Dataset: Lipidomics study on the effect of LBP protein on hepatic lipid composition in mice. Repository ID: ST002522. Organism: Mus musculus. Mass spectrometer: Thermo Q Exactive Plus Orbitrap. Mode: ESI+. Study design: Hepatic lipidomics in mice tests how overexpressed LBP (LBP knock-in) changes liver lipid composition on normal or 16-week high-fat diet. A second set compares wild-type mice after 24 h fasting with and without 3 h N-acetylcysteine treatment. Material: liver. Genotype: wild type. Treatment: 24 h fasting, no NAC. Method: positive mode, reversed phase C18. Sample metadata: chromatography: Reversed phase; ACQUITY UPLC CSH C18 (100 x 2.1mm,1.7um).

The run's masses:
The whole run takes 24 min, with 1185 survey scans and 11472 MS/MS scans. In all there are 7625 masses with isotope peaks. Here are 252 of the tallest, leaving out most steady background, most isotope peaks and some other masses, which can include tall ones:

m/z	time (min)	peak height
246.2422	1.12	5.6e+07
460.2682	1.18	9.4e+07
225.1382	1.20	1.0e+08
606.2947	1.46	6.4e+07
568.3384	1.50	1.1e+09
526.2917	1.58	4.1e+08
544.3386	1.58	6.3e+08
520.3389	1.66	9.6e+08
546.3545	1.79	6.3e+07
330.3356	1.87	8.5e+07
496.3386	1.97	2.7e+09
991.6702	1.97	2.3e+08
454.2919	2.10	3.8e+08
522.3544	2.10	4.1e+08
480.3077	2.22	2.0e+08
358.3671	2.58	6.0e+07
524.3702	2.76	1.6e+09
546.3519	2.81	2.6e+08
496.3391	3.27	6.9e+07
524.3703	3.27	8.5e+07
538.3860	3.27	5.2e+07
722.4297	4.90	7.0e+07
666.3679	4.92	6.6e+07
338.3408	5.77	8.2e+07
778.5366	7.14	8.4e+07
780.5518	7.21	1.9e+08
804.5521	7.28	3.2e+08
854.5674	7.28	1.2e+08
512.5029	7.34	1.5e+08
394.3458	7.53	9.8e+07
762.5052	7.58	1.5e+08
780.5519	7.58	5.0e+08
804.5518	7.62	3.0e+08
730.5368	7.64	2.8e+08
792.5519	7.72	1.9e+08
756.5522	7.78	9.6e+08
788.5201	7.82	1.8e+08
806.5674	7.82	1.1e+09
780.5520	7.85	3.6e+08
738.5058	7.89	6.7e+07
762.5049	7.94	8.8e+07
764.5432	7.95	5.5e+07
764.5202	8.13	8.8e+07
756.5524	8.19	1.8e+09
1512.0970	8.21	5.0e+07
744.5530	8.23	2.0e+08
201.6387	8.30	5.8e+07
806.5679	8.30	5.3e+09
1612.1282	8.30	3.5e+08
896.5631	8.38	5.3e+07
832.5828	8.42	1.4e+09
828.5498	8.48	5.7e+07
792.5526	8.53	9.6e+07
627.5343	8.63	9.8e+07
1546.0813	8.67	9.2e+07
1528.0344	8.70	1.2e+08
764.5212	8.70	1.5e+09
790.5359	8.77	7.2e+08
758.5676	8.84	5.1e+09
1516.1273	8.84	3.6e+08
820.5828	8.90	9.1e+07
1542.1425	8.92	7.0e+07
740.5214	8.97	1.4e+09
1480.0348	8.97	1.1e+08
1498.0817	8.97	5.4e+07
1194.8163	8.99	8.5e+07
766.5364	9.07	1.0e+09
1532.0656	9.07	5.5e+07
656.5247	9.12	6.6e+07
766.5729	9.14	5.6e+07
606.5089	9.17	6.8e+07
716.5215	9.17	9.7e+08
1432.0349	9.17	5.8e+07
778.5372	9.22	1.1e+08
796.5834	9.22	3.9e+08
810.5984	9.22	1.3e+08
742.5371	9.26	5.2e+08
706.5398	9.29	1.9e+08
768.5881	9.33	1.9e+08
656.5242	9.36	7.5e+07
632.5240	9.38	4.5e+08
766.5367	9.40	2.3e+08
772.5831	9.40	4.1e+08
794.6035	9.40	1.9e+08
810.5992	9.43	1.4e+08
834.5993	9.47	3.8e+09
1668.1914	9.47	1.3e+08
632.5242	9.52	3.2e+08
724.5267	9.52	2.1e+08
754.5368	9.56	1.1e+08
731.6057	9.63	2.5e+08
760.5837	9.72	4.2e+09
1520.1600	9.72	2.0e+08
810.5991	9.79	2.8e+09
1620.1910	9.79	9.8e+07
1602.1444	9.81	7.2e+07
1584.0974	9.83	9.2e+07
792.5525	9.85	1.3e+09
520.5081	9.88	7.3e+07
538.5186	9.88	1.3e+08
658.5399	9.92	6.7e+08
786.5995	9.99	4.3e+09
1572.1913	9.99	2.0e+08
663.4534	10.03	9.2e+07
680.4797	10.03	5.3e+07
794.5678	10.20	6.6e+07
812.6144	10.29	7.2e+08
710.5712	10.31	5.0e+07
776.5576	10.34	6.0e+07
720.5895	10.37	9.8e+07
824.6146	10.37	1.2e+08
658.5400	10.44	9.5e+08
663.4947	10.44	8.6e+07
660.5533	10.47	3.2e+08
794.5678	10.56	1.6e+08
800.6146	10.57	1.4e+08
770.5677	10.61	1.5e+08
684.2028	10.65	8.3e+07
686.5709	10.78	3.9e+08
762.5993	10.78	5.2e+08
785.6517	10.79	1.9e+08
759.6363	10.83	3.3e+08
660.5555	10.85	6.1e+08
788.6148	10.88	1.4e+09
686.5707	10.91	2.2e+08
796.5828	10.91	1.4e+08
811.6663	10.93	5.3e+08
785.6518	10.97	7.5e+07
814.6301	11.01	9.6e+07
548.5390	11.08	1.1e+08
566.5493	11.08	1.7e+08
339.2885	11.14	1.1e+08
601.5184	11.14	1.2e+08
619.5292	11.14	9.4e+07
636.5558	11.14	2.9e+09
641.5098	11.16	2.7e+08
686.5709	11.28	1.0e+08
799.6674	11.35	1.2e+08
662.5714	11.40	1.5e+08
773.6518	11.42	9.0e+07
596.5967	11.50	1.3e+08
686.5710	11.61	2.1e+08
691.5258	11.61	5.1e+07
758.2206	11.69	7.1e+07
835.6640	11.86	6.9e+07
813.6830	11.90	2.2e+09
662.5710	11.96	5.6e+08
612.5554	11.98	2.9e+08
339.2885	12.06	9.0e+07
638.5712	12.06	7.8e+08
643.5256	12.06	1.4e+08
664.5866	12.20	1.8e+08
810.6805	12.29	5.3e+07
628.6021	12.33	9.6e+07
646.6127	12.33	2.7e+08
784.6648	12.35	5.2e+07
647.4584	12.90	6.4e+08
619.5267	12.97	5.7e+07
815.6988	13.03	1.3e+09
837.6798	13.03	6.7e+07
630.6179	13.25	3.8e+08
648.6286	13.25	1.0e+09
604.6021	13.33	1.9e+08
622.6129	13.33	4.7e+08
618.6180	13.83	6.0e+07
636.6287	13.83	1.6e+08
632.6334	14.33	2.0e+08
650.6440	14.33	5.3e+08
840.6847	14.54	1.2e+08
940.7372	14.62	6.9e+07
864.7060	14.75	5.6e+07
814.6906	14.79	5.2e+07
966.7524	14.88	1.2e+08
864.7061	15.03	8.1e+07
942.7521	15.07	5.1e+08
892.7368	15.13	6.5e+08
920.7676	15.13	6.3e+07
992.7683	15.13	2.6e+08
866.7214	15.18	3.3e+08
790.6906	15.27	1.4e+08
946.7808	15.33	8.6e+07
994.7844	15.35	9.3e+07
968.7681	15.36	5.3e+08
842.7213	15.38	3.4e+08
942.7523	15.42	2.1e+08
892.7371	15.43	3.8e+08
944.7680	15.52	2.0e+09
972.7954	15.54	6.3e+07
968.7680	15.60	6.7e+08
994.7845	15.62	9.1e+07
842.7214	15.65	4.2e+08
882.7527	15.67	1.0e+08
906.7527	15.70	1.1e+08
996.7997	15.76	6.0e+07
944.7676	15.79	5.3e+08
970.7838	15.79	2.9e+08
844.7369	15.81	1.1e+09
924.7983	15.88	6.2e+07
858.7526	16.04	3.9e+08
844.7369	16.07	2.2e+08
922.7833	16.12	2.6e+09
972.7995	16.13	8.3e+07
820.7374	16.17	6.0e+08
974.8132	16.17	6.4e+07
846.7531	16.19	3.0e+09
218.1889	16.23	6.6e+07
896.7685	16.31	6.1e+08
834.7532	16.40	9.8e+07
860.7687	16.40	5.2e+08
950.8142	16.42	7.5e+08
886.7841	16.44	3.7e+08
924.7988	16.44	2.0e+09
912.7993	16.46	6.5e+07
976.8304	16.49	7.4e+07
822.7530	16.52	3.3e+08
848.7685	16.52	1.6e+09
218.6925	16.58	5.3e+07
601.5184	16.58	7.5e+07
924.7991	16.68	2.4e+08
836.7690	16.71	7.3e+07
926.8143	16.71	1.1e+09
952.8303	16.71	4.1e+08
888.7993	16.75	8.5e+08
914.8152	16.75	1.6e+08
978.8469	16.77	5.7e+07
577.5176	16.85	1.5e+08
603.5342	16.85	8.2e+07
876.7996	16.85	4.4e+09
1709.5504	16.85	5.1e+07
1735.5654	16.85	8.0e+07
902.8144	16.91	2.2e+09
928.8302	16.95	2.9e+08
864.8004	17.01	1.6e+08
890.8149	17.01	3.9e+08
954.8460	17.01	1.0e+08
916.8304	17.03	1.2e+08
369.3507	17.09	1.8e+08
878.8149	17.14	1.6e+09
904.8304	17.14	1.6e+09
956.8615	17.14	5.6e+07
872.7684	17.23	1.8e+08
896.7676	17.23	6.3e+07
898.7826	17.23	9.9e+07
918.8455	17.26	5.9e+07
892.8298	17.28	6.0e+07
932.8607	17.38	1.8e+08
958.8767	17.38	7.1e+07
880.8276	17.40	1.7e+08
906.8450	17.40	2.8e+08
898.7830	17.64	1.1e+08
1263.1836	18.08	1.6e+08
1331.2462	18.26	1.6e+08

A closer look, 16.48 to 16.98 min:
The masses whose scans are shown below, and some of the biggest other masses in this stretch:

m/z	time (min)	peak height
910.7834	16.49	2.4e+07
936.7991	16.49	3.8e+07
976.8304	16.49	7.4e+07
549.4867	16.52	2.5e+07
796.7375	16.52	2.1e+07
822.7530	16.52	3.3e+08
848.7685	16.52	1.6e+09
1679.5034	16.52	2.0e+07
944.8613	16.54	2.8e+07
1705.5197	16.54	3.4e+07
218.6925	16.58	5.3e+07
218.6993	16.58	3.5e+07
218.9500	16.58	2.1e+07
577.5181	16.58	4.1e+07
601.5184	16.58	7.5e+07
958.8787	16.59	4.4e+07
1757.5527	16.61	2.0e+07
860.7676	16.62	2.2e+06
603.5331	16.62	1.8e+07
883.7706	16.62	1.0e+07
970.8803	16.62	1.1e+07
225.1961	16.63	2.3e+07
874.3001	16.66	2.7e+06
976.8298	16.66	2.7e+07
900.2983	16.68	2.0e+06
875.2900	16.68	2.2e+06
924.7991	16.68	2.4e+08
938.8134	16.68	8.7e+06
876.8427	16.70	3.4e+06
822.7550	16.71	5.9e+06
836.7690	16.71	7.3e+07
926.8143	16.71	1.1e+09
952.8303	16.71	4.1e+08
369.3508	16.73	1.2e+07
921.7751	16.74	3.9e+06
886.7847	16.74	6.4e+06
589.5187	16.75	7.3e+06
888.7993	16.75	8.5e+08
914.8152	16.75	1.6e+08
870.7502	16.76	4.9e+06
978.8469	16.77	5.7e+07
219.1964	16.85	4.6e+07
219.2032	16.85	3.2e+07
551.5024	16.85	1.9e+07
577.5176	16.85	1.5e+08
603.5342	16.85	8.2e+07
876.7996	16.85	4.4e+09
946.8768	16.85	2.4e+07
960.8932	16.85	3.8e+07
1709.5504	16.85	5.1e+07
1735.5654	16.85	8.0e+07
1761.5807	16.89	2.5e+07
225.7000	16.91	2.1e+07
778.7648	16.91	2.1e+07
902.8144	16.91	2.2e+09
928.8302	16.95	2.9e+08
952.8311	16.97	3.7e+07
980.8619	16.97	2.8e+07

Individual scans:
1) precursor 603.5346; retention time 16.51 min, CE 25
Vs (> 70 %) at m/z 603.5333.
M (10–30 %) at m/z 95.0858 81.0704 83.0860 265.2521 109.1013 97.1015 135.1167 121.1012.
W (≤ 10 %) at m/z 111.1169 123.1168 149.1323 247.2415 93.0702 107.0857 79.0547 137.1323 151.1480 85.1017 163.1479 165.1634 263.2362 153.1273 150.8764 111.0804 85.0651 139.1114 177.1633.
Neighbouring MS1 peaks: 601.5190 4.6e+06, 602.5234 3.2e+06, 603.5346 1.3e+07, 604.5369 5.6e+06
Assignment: The ion is C39H71O4+. Likely class: Glycerolipids.
Peak formulas, by exact mass:
- 79.0547 = C6H7+
- 81.0704 = C6H9+
- 83.0860 = C6H11+
- 85.0651 = C5H9O+
- 85.1017 = C6H13+
- 93.0702 = C7H9+
- 95.0858 = C7H11+
- 97.1015 = C7H13+
- 107.0857 = C8H11+
- 109.1013 = C8H13+
- 111.0804 = C7H11O+
- 111.1169 = C8H15+
- 121.1012 = C9H13+
- 123.1168 = C9H15+
- 135.1167 = C10H15+
- 137.1323 = C10H17+
- 139.1114 = C9H15O+
- 149.1323 = C11H17+
- 151.1480 = C11H19+
- 153.1273 = C10H17O+
- 163.1479 = C12H19+
- 165.1634 = C12H21+
- 177.1633 = C13H21+
- 247.2415 = C18H31+
- 265.2521 = C18H33O+
- 603.5333 = C39H71O4+ precursor

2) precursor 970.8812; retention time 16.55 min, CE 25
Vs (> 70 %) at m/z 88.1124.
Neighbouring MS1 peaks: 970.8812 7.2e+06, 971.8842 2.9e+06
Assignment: Best ion formula, uncertain: C62H116NO6+. This scan alone may not settle the call.

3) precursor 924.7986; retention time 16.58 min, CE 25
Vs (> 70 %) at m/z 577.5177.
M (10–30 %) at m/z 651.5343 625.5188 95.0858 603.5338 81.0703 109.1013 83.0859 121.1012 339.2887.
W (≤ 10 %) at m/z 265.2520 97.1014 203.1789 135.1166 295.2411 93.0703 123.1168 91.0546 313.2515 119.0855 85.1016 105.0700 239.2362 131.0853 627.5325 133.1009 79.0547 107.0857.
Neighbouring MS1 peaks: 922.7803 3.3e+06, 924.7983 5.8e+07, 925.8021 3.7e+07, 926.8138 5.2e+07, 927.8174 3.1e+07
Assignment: [M+NH4]+ of TG 56:6, C59H102O6 (rule-based lipid annotation). Sum composition; the individual chains are not resolved.
Peak formulas, by exact mass:
- 79.0547 = C6H7+
- 81.0703 = C6H9+
- 83.0859 = C6H11+
- 85.1016 = C6H13+
- 91.0546 = C7H7+
- 93.0703 = C7H9+
- 95.0858 = C7H11+
- 97.1014 = C7H13+
- 105.0700 = C8H9+
- 107.0857 = C8H11+
- 109.1013 = C8H13+
- 119.0855 = C9H11+
- 121.1012 = C9H13+
- 123.1168 = C9H15+
- 131.0853 = C10H11+
- 133.1009 = C10H13+
- 135.1166 = C10H15+
- 203.1789 = C15H23+
- 265.2520 = C18H33O+
- 339.2887 = C21H39O3+
- 577.5177 = C37H69O4+
- 603.5338 = C39H71O4+
- 625.5188 = C41H69O4+
- 651.5343 = C43H71O4+

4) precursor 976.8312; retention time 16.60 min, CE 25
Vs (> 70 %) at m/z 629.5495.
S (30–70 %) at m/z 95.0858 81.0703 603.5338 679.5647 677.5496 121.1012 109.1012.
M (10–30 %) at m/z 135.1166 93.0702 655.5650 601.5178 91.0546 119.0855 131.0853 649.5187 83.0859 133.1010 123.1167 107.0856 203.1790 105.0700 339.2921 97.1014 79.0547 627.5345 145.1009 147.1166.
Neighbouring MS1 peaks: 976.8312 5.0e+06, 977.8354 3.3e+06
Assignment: triacylglycerol; TG 60:8; C63H106O6; [M+NH4]+.
Peak formulas, by exact mass:
- 79.0547 = C6H7+
- 81.0703 = C6H9+
- 83.0859 = C6H11+
- 91.0546 = C7H7+
- 93.0702 = C7H9+
- 95.0858 = C7H11+
- 97.1014 = C7H13+
- 105.0700 = C8H9+
- 107.0856 = C8H11+
- 109.1012 = C8H13+
- 119.0855 = C9H11+
- 121.1012 = C9H13+
- 123.1167 = C9H15+
- 131.0853 = C10H11+
- 133.1010 = C10H13+
- 135.1166 = C10H15+
- 145.1009 = C11H13+
- 147.1166 = C11H15+
- 203.1790 = C15H23+
- 339.2921 = C24H37N+•
- 601.5178 = C39H69O4+
- 603.5338 = C39H71O4+
- 627.5345 = C41H71O4+
- 629.5495 = C41H73O4+
- 649.5187 = C43H69O4+
- 655.5650 = C43H75O4+
- 677.5496 = C45H73O4+
- 679.5647 = C45H75O4+

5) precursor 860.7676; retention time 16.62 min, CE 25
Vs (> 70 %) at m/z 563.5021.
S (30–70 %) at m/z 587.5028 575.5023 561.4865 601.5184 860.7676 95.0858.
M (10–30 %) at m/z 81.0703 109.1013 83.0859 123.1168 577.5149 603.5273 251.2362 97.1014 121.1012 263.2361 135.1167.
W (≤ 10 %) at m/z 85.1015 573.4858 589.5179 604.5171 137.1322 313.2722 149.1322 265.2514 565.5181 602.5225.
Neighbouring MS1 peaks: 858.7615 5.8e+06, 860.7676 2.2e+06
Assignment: Lipid: TG 51:3 (C54H98O6, [M+NH4]+).
Peak formulas, by exact mass:
- 81.0703 = C6H9+
- 83.0859 = C6H11+
- 85.1015 = C6H13+
- 95.0858 = C7H11+
- 97.1014 = C7H13+
- 109.1013 = C8H13+
- 121.1012 = C9H13+
- 123.1168 = C9H15+
- 135.1167 = C10H15+
- 137.1322 = C10H17+
- 149.1322 = C11H17+
- 561.4865 = C36H65O4+
- 563.5021 = C36H67O4+
- 565.5181 = C36H69O4+
- 575.5023 = C37H67O4+
- 587.5028 = C38H67O4+
- 589.5179 = C38H69O4+
- 601.5184 = C39H69O4+
- 860.7676 = C54H102NO6+ precursor

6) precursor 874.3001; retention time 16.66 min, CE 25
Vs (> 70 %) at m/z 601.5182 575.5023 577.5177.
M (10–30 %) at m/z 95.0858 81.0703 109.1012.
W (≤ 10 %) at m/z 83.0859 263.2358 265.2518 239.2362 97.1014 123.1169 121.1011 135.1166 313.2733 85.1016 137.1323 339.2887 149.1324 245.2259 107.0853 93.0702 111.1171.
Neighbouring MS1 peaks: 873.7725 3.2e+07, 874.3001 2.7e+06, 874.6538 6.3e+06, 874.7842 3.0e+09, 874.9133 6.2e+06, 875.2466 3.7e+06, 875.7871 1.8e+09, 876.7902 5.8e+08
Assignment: Low-mass fragments fit 135.1166 C10H15+, 123.1169 C9H15+, 121.1011 C9H13+, 109.1012 C8H13+, 97.1014 C7H13+, 95.0858 C7H11+, 83.0859 C6H11+, 81.0703 C6H9+. The spectrum may be mixed.

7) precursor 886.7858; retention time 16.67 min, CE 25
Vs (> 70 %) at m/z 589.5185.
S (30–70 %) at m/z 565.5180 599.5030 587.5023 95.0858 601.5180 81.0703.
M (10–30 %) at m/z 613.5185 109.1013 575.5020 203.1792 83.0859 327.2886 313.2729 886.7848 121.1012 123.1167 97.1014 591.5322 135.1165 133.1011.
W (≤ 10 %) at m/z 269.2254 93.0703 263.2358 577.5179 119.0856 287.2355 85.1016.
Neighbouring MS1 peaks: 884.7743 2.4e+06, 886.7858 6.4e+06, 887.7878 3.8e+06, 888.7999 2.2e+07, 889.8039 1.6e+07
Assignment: triacylglycerol; TG 53:4; C56H100O6; [M+NH4]+. Only the total of carbons and double bonds is known.
Peak formulas, by exact mass:
- 81.0703 = C6H9+
- 83.0859 = C6H11+
- 85.1016 = C6H13+
- 93.0703 = C7H9+
- 95.0858 = C7H11+
- 97.1014 = C7H13+
- 109.1013 = C8H13+
- 119.0856 = C9H11+
- 121.1012 = C9H13+
- 123.1167 = C9H15+
- 133.1011 = C10H13+
- 135.1165 = C10H15+
- 203.1792 = C15H23+
- 327.2886 = C20H39O3+
- 565.5180 = C36H69O4+
- 575.5020 = C37H67O4+
- 577.5179 = C37H69O4+
- 587.5023 = C38H67O4+
- 589.5185 = C38H69O4+
- 599.5030 = C39H67O4+
- 601.5180 = C39H69O4+
- 613.5185 = C40H69O4+
- 886.7848 = C56H104NO6+ precursor

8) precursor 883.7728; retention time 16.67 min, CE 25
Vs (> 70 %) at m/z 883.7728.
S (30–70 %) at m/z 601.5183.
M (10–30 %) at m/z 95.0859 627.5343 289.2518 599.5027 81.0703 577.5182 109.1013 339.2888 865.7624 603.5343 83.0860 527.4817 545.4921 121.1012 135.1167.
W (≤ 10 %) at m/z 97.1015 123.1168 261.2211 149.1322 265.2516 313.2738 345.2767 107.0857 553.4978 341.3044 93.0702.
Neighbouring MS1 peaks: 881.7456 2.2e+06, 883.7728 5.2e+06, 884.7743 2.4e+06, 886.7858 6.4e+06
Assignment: Ion C57H103O6+, likely [M+H]+ of C57H102O6; structure open. Likely class: Glycerolipids.
Peak formulas, by exact mass:
- 81.0703 = C6H9+
- 83.0860 = C6H11+
- 93.0702 = C7H9+
- 95.0859 = C7H11+
- 97.1015 = C7H13+
- 107.0857 = C8H11+
- 109.1013 = C8H13+
- 121.1012 = C9H13+
- 123.1168 = C9H15+
- 135.1167 = C10H15+
- 149.1322 = C11H17+
- 261.2211 = C18H29O+
- 313.2738 = C19H37O3+
- 339.2888 = C21H39O3+
- 341.3044 = C21H41O3+
- 527.4817 = C36H63O2+
- 545.4921 = C36H65O3+
- 553.4978 = C38H65O2+
- 577.5182 = C37H69O4+
- 599.5027 = C39H67O4+
- 601.5183 = C39H69O4+
- 603.5343 = C39H71O4+
- 627.5343 = C41H71O4+
- 865.7624 = C57H101O5+ (loss of H2O)
- 883.7728 = C57H103O6+ precursor

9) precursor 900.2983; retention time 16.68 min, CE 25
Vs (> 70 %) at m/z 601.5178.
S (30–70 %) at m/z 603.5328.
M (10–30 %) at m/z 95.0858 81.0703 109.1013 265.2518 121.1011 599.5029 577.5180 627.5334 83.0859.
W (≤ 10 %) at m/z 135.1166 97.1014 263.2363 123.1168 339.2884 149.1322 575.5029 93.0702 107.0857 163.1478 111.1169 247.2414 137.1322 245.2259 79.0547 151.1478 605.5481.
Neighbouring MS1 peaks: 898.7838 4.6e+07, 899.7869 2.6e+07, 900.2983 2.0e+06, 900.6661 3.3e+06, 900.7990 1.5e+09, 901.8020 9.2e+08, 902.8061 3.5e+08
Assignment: Low-mass fragments fit 149.1322 C11H17+, 135.1166 C10H15+, 123.1168 C9H15+, 121.1011 C9H13+, 109.1013 C8H13+, 97.1014 C7H13+, 95.0858 C7H11+, 93.0702 C7H9+, 83.0859 C6H11+, 81.0703 C6H9+. The spectrum may be mixed.

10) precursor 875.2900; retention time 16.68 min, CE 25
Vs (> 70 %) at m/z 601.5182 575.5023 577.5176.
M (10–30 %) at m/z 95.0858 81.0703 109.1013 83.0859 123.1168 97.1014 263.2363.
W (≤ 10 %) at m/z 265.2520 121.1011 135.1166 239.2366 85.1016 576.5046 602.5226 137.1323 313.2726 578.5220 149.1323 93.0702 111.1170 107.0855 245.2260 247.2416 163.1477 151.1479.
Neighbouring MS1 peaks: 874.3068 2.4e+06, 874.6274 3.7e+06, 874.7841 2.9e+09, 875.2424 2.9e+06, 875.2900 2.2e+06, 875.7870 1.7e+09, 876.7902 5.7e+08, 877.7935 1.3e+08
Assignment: Low-mass fragments fit 137.1323 C10H17+, 135.1166 C10H15+, 123.1168 C9H15+, 121.1011 C9H13+, 109.1013 C8H13+, 97.1014 C7H13+, 95.0858 C7H11+, 85.1016 C6H13+, 83.0859 C6H11+, 81.0703 C6H9+. The spectrum may be mixed.

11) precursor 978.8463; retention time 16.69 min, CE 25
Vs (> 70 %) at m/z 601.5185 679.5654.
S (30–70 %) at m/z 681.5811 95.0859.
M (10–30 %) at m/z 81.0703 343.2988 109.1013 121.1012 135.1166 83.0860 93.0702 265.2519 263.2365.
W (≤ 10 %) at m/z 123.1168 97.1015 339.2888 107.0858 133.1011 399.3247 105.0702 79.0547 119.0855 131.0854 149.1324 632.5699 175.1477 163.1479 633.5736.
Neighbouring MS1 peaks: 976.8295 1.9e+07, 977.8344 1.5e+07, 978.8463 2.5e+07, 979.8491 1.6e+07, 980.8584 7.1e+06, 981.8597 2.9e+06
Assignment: triacylglycerol; TG 60:7; C63H108O6; [M+NH4]+. Only the total of carbons and double bonds is known.
Peak formulas, by exact mass:
- 79.0547 = C6H7+
- 81.0703 = C6H9+
- 83.0860 = C6H11+
- 93.0702 = C7H9+
- 95.0859 = C7H11+
- 97.1015 = C7H13+
- 105.0702 = C8H9+
- 107.0858 = C8H11+
- 109.1013 = C8H13+
- 119.0855 = C9H11+
- 121.1012 = C9H13+
- 123.1168 = C9H15+
- 131.0854 = C10H11+
- 133.1011 = C10H13+
- 135.1166 = C10H15+
- 149.1324 = C11H17+
- 163.1479 = C12H19+
- 175.1477 = C13H19+
- 263.2365 = C18H31O+
- 339.2888 = C21H39O3+
- 343.2988 = C24H39O+
- 399.3247 = C27H43O2+
- 601.5185 = C39H69O4+
- 679.5654 = C45H75O4+
- 681.5811 = C45H77O4+

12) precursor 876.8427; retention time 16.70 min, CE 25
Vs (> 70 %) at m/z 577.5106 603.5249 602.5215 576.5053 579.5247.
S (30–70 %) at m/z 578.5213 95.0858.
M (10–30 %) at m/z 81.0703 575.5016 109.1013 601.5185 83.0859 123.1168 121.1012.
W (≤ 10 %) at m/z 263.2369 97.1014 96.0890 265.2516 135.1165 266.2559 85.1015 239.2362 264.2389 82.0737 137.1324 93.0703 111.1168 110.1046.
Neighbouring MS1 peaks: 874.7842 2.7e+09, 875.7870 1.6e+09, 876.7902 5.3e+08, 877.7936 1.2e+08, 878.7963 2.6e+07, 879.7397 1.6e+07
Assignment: Low-mass fragments fit 137.1324 C10H17+, 135.1165 C10H15+, 123.1168 C9H15+, 121.1012 C9H13+, 109.1013 C8H13+, 97.1014 C7H13+, 95.0858 C7H11+, 93.0703 C7H9+, 85.1015 C6H13+, 83.0859 C6H11+, 81.0703 C6H9+. The spectrum may be mixed.

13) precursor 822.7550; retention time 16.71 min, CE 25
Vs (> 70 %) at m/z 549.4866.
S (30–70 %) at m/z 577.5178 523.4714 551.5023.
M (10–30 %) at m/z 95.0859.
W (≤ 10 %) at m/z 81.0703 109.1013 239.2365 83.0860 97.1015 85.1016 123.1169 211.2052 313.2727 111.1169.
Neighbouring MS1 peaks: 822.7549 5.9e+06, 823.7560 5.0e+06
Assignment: Level 3: TG 48:1 | C51H96O6 | [M+NH4]+.
Peak formulas, by exact mass:
- 81.0703 = C6H9+
- 83.0860 = C6H11+
- 85.1016 = C6H13+
- 95.0859 = C7H11+
- 97.1015 = C7H13+
- 109.1013 = C8H13+
- 123.1169 = C9H15+
- 239.2365 = C16H31O+
- 523.4714 = C33H63O4+
- 549.4866 = C35H65O4+
- 551.5023 = C35H67O4+
- 577.5178 = C37H69O4+

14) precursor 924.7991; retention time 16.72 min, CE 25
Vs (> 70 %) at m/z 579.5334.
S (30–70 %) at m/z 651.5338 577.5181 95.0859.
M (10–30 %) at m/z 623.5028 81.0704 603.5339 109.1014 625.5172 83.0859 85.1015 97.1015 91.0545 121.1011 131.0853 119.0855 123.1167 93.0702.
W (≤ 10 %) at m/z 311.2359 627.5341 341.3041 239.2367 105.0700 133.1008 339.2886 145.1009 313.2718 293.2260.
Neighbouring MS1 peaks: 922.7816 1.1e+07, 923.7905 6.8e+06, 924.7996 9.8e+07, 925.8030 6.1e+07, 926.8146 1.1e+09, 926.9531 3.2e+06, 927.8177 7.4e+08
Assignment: [M+NH4]+ of TG 56:6, C59H102O6 (rule-based lipid annotation).
Peak formulas, by exact mass:
- 81.0704 = C6H9+
- 83.0859 = C6H11+
- 85.1015 = C6H13+
- 91.0545 = C7H7+
- 93.0702 = C7H9+
- 95.0859 = C7H11+
- 97.1015 = C7H13+
- 105.0700 = C8H9+
- 109.1014 = C8H13+
- 119.0855 = C9H11+
- 121.1011 = C9H13+
- 123.1167 = C9H15+
- 131.0853 = C10H11+
- 133.1008 = C10H13+
- 145.1009 = C11H13+
- 239.2367 = C16H31O+
- 293.2260 = C22H29+
- 339.2886 = C21H39O3+
- 577.5181 = C37H69O4+
- 579.5334 = C37H71O4+
- 603.5339 = C39H71O4+
- 623.5028 = C41H67O4+
- 627.5341 = C41H71O4+
- 651.5338 = C43H71O4+

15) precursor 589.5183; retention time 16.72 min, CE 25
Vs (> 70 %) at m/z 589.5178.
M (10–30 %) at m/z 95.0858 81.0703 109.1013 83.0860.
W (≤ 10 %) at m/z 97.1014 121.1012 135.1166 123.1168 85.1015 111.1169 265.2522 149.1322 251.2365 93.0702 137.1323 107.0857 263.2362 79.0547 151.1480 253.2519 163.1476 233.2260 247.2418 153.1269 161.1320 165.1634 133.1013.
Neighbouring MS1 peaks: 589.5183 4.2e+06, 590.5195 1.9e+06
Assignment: The ion is C38H69O4+. Likely class: Glycerolipids.
Peak formulas, by exact mass:
- 79.0547 = C6H7+
- 81.0703 = C6H9+
- 83.0860 = C6H11+
- 85.1015 = C6H13+
- 93.0702 = C7H9+
- 95.0858 = C7H11+
- 97.1014 = C7H13+
- 107.0857 = C8H11+
- 109.1013 = C8H13+
- 111.1169 = C8H15+
- 121.1012 = C9H13+
- 123.1168 = C9H15+
- 133.1013 = C10H13+
- 135.1166 = C10H15+
- 137.1323 = C10H17+
- 149.1322 = C11H17+
- 151.1480 = C11H19+
- 153.1269 = C10H17O+
- 161.1320 = C12H17+
- 163.1476 = C12H19+
- 165.1634 = C12H21+
- 233.2260 = C17H29+
- 247.2418 = C18H31+
- 251.2365 = C17H31O+
- 253.2519 = C17H33O+
- 265.2522 = C18H33O+
- 589.5178 = C38H69O4+ precursor

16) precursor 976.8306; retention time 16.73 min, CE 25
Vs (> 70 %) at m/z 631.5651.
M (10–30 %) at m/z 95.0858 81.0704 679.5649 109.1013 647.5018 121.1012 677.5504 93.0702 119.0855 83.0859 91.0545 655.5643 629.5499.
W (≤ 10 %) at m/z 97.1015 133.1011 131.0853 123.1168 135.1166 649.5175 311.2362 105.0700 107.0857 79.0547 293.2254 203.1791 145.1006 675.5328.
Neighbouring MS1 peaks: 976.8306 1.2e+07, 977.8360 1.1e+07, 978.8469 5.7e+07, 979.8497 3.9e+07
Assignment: Lipid: TG 60:8 (C63H106O6, [M+NH4]+).
Peak formulas, by exact mass:
- 79.0547 = C6H7+
- 81.0704 = C6H9+
- 83.0859 = C6H11+
- 91.0545 = C7H7+
- 93.0702 = C7H9+
- 95.0858 = C7H11+
- 97.1015 = C7H13+
- 105.0700 = C8H9+
- 107.0857 = C8H11+
- 109.1013 = C8H13+
- 119.0855 = C9H11+
- 121.1012 = C9H13+
- 123.1168 = C9H15+
- 131.0853 = C10H11+
- 133.1011 = C10H13+
- 135.1166 = C10H15+
- 145.1006 = C11H13+
- 203.1791 = C15H23+
- 311.2362 = C22H31O+
- 629.5499 = C41H73O4+
- 631.5651 = C41H75O4+
- 647.5018 = C43H67O4+
- 649.5175 = C43H69O4+
- 655.5643 = C43H75O4+
- 677.5504 = C45H73O4+
- 679.5649 = C45H75O4+

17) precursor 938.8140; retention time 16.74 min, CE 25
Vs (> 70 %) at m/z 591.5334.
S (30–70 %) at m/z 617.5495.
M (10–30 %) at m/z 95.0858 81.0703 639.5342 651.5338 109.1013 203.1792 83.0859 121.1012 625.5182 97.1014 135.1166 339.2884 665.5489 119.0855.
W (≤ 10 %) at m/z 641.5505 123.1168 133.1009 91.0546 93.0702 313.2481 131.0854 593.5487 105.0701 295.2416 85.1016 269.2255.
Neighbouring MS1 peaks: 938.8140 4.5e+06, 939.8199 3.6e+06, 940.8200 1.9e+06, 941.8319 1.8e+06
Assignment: Ion C60H108NO6+, likely [M+NH4]+ of C60H104O6; structure open. Likely class: Glycerolipids.
Peak formulas, by exact mass:
- 81.0703 = C6H9+
- 83.0859 = C6H11+
- 85.1016 = C6H13+
- 91.0546 = C7H7+
- 93.0702 = C7H9+
- 95.0858 = C7H11+
- 97.1014 = C7H13+
- 105.0701 = C8H9+
- 109.1013 = C8H13+
- 119.0855 = C9H11+
- 121.1012 = C9H13+
- 123.1168 = C9H15+
- 131.0854 = C10H11+
- 133.1009 = C10H13+
- 135.1166 = C10H15+
- 203.1792 = C15H23+
- 295.2416 = C22H31+
- 591.5334 = C38H71O4+
- 617.5495 = C40H73O4+
- 625.5182 = C41H69O4+
- 639.5342 = C42H71O4+
- 641.5505 = C42H73O4+
- 651.5338 = C43H71O4+
- 665.5489 = C44H73O4+

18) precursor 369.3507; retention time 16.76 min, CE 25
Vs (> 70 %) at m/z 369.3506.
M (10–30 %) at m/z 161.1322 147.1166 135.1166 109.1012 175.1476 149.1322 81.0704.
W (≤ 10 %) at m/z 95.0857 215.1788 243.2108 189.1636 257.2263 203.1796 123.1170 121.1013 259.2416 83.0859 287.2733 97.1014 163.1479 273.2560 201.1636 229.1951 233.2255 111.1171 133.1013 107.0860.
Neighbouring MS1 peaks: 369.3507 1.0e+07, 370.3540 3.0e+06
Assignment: The ion is C27H45+. Possibly formed in the source.
Peak formulas, by exact mass:
- 81.0704 = C6H9+
- 83.0859 = C6H11+
- 95.0857 = C7H11+
- 97.1014 = C7H13+
- 107.0860 = C8H11+
- 109.1012 = C8H13+
- 111.1171 = C8H15+
- 121.1013 = C9H13+
- 123.1170 = C9H15+
- 133.1013 = C10H13+
- 135.1166 = C10H15+
- 147.1166 = C11H15+
- 149.1322 = C11H17+
- 161.1322 = C12H17+
- 163.1479 = C12H19+
- 175.1476 = C13H19+ (loss of C14H26)
- 189.1636 = C14H21+ (loss of C13H24)
- 201.1636 = C15H21+ (loss of C12H24)
- 203.1796 = C15H23+ (loss of C12H22)
- 229.1951 = C17H25+ (loss of C10H20)
- 243.2108 = C18H27+ (loss of C9H18)
- 257.2263 = C19H29+ (loss of C8H16)
- 259.2416 = C19H31+ (loss of C8H14)
- 287.2733 = C21H35+ (loss of C6H10)
- 369.3506 = C27H45+ precursor

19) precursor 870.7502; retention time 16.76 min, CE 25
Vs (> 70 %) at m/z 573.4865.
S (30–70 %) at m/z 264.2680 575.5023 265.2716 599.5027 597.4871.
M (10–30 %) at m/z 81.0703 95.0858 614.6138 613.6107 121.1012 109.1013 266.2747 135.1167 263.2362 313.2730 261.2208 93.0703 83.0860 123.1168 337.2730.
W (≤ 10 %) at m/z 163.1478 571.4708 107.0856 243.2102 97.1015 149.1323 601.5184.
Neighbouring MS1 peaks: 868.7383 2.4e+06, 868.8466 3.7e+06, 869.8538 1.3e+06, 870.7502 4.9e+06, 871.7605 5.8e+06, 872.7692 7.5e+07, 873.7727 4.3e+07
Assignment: The ion is C55H100NO6+. Likely class: Glycerolipids.
Peak formulas, by exact mass:
- 81.0703 = C6H9+
- 83.0860 = C6H11+
- 93.0703 = C7H9+
- 95.0858 = C7H11+
- 97.1015 = C7H13+
- 107.0856 = C8H11+
- 109.1013 = C8H13+
- 121.1012 = C9H13+
- 123.1168 = C9H15+
- 135.1167 = C10H15+
- 149.1323 = C11H17+
- 163.1478 = C12H19+
- 243.2102 = C18H27+
- 261.2208 = C18H29O+
- 264.2680 = C18H34N+
- 313.2730 = C19H37O3+
- 337.2730 = C21H37O3+
- 571.4708 = C37H63O4+
- 573.4865 = C37H65O4+
- 575.5023 = C37H67O4+
- 597.4871 = C39H65O4+
- 599.5027 = C39H67O4+
- 601.5184 = C39H69O4+

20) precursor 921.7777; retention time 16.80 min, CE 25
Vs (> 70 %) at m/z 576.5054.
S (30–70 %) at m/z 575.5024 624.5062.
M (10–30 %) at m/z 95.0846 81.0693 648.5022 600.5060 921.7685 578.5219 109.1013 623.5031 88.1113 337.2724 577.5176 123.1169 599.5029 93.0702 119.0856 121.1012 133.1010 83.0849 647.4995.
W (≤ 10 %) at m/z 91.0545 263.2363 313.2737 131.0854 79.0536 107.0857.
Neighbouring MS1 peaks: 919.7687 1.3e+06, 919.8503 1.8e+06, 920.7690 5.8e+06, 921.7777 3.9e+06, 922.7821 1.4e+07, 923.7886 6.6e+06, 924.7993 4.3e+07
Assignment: Low-mass fragments fit 133.1010 C10H13+, 131.0854 C10H11+, 123.1169 C9H15+, 121.1012 C9H13+, 119.0856 C9H11+, 109.1013 C8H13+, 107.0857 C8H11+, 93.0702 C7H9+, 91.0545 C7H7+, 79.0536 C6H7+.

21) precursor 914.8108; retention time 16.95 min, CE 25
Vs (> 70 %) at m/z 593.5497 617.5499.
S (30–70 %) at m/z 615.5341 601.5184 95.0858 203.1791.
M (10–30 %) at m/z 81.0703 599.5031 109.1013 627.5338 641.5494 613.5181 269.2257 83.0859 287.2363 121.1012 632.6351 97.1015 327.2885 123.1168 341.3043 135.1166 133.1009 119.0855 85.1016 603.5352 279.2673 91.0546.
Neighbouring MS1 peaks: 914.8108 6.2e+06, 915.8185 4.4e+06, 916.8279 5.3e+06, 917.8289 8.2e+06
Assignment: triacylglycerol; TG 55:4; C58H104O6; [M+NH4]+.
Peak formulas, by exact mass:
- 81.0703 = C6H9+
- 83.0859 = C6H11+
- 85.1016 = C6H13+
- 91.0546 = C7H7+
- 95.0858 = C7H11+
- 97.1015 = C7H13+
- 109.1013 = C8H13+
- 119.0855 = C9H11+
- 121.1012 = C9H13+
- 123.1168 = C9H15+
- 133.1009 = C10H13+
- 135.1166 = C10H15+
- 203.1791 = C15H23+
- 269.2257 = C20H29+
- 287.2363 = C20H31O+
- 341.3043 = C21H41O3+
- 593.5497 = C38H73O4+
- 599.5031 = C39H67O4+
- 601.5184 = C39H69O4+
- 603.5352 = C39H71O4+
- 613.5181 = C40H69O4+
- 615.5341 = C40H71O4+
- 617.5499 = C40H73O4+
- 627.5338 = C41H71O4+
- 632.6351 = C42H82NO2+
- 641.5494 = C42H73O4+

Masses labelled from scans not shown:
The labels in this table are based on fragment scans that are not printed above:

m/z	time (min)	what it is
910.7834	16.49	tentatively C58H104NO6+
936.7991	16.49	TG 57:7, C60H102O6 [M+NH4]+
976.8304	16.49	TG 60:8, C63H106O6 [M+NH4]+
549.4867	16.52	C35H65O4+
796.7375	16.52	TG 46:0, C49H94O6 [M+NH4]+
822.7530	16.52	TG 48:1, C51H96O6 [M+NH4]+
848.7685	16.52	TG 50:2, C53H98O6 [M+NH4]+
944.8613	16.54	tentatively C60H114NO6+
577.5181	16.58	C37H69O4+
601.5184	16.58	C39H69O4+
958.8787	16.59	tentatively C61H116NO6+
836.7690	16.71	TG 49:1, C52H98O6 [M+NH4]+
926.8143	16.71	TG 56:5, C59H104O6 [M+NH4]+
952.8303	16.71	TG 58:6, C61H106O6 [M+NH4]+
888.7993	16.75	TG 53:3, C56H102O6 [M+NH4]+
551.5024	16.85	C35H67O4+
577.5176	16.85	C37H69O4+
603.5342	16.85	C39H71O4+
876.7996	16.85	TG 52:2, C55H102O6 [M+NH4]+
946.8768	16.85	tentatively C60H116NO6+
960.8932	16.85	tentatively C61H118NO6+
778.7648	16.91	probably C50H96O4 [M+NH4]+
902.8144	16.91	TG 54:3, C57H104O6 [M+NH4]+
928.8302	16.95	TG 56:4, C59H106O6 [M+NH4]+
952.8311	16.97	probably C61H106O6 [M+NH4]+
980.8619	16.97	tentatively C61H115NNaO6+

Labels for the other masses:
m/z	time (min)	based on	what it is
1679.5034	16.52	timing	probably [2M+NH4]+ of the molecule that gives 848.7685 (TG 50:2)
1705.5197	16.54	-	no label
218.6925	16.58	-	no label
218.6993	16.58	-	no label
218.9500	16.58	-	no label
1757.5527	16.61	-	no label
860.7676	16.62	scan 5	TG 51:3, C54H98O6 [M+NH4]+
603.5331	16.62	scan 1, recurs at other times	C39H71O4+ (perhaps background, or a peak's tail)
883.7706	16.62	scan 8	probably C57H102O6 [M+H]+
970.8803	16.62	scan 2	tentatively C62H116NO6+
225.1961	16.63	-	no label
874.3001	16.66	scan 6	no label
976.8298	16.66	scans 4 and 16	TG 60:8, C63H106O6 [M+NH4]+
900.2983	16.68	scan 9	no label
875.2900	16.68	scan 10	no label
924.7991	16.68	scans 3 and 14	TG 56:6, C59H102O6 [M+NH4]+
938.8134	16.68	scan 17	probably C60H104O6 [M+NH4]+
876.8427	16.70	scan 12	no label
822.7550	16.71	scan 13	TG 48:1, C51H96O6 [M+NH4]+
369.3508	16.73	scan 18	C27H45+
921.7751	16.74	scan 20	no label
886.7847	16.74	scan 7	TG 53:4, C56H100O6 [M+NH4]+
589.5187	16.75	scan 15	C38H69O4+
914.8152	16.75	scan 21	TG 55:4, C58H104O6 [M+NH4]+
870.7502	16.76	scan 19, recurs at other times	C55H100NO6+ (perhaps background, or a peak's tail)
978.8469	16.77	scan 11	TG 60:7, C63H108O6 [M+NH4]+
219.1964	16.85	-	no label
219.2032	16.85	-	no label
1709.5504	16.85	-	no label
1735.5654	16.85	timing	probably [2M+NH4]+ of the molecule that gives 876.7996 (TG 52:2)
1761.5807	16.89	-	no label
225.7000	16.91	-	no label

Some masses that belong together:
- At 16.52 min, 2 masses probably come from one molecule, TG 50:2 (C53H98O6): 848.7685 [M+NH4]+ and 1679.5034 [2M+NH4]+.
- At 16.85 min, 2 masses probably come from one molecule, TG 52:2 (C55H102O6): 876.7996 [M+NH4]+ and 1735.5654 [2M+NH4]+.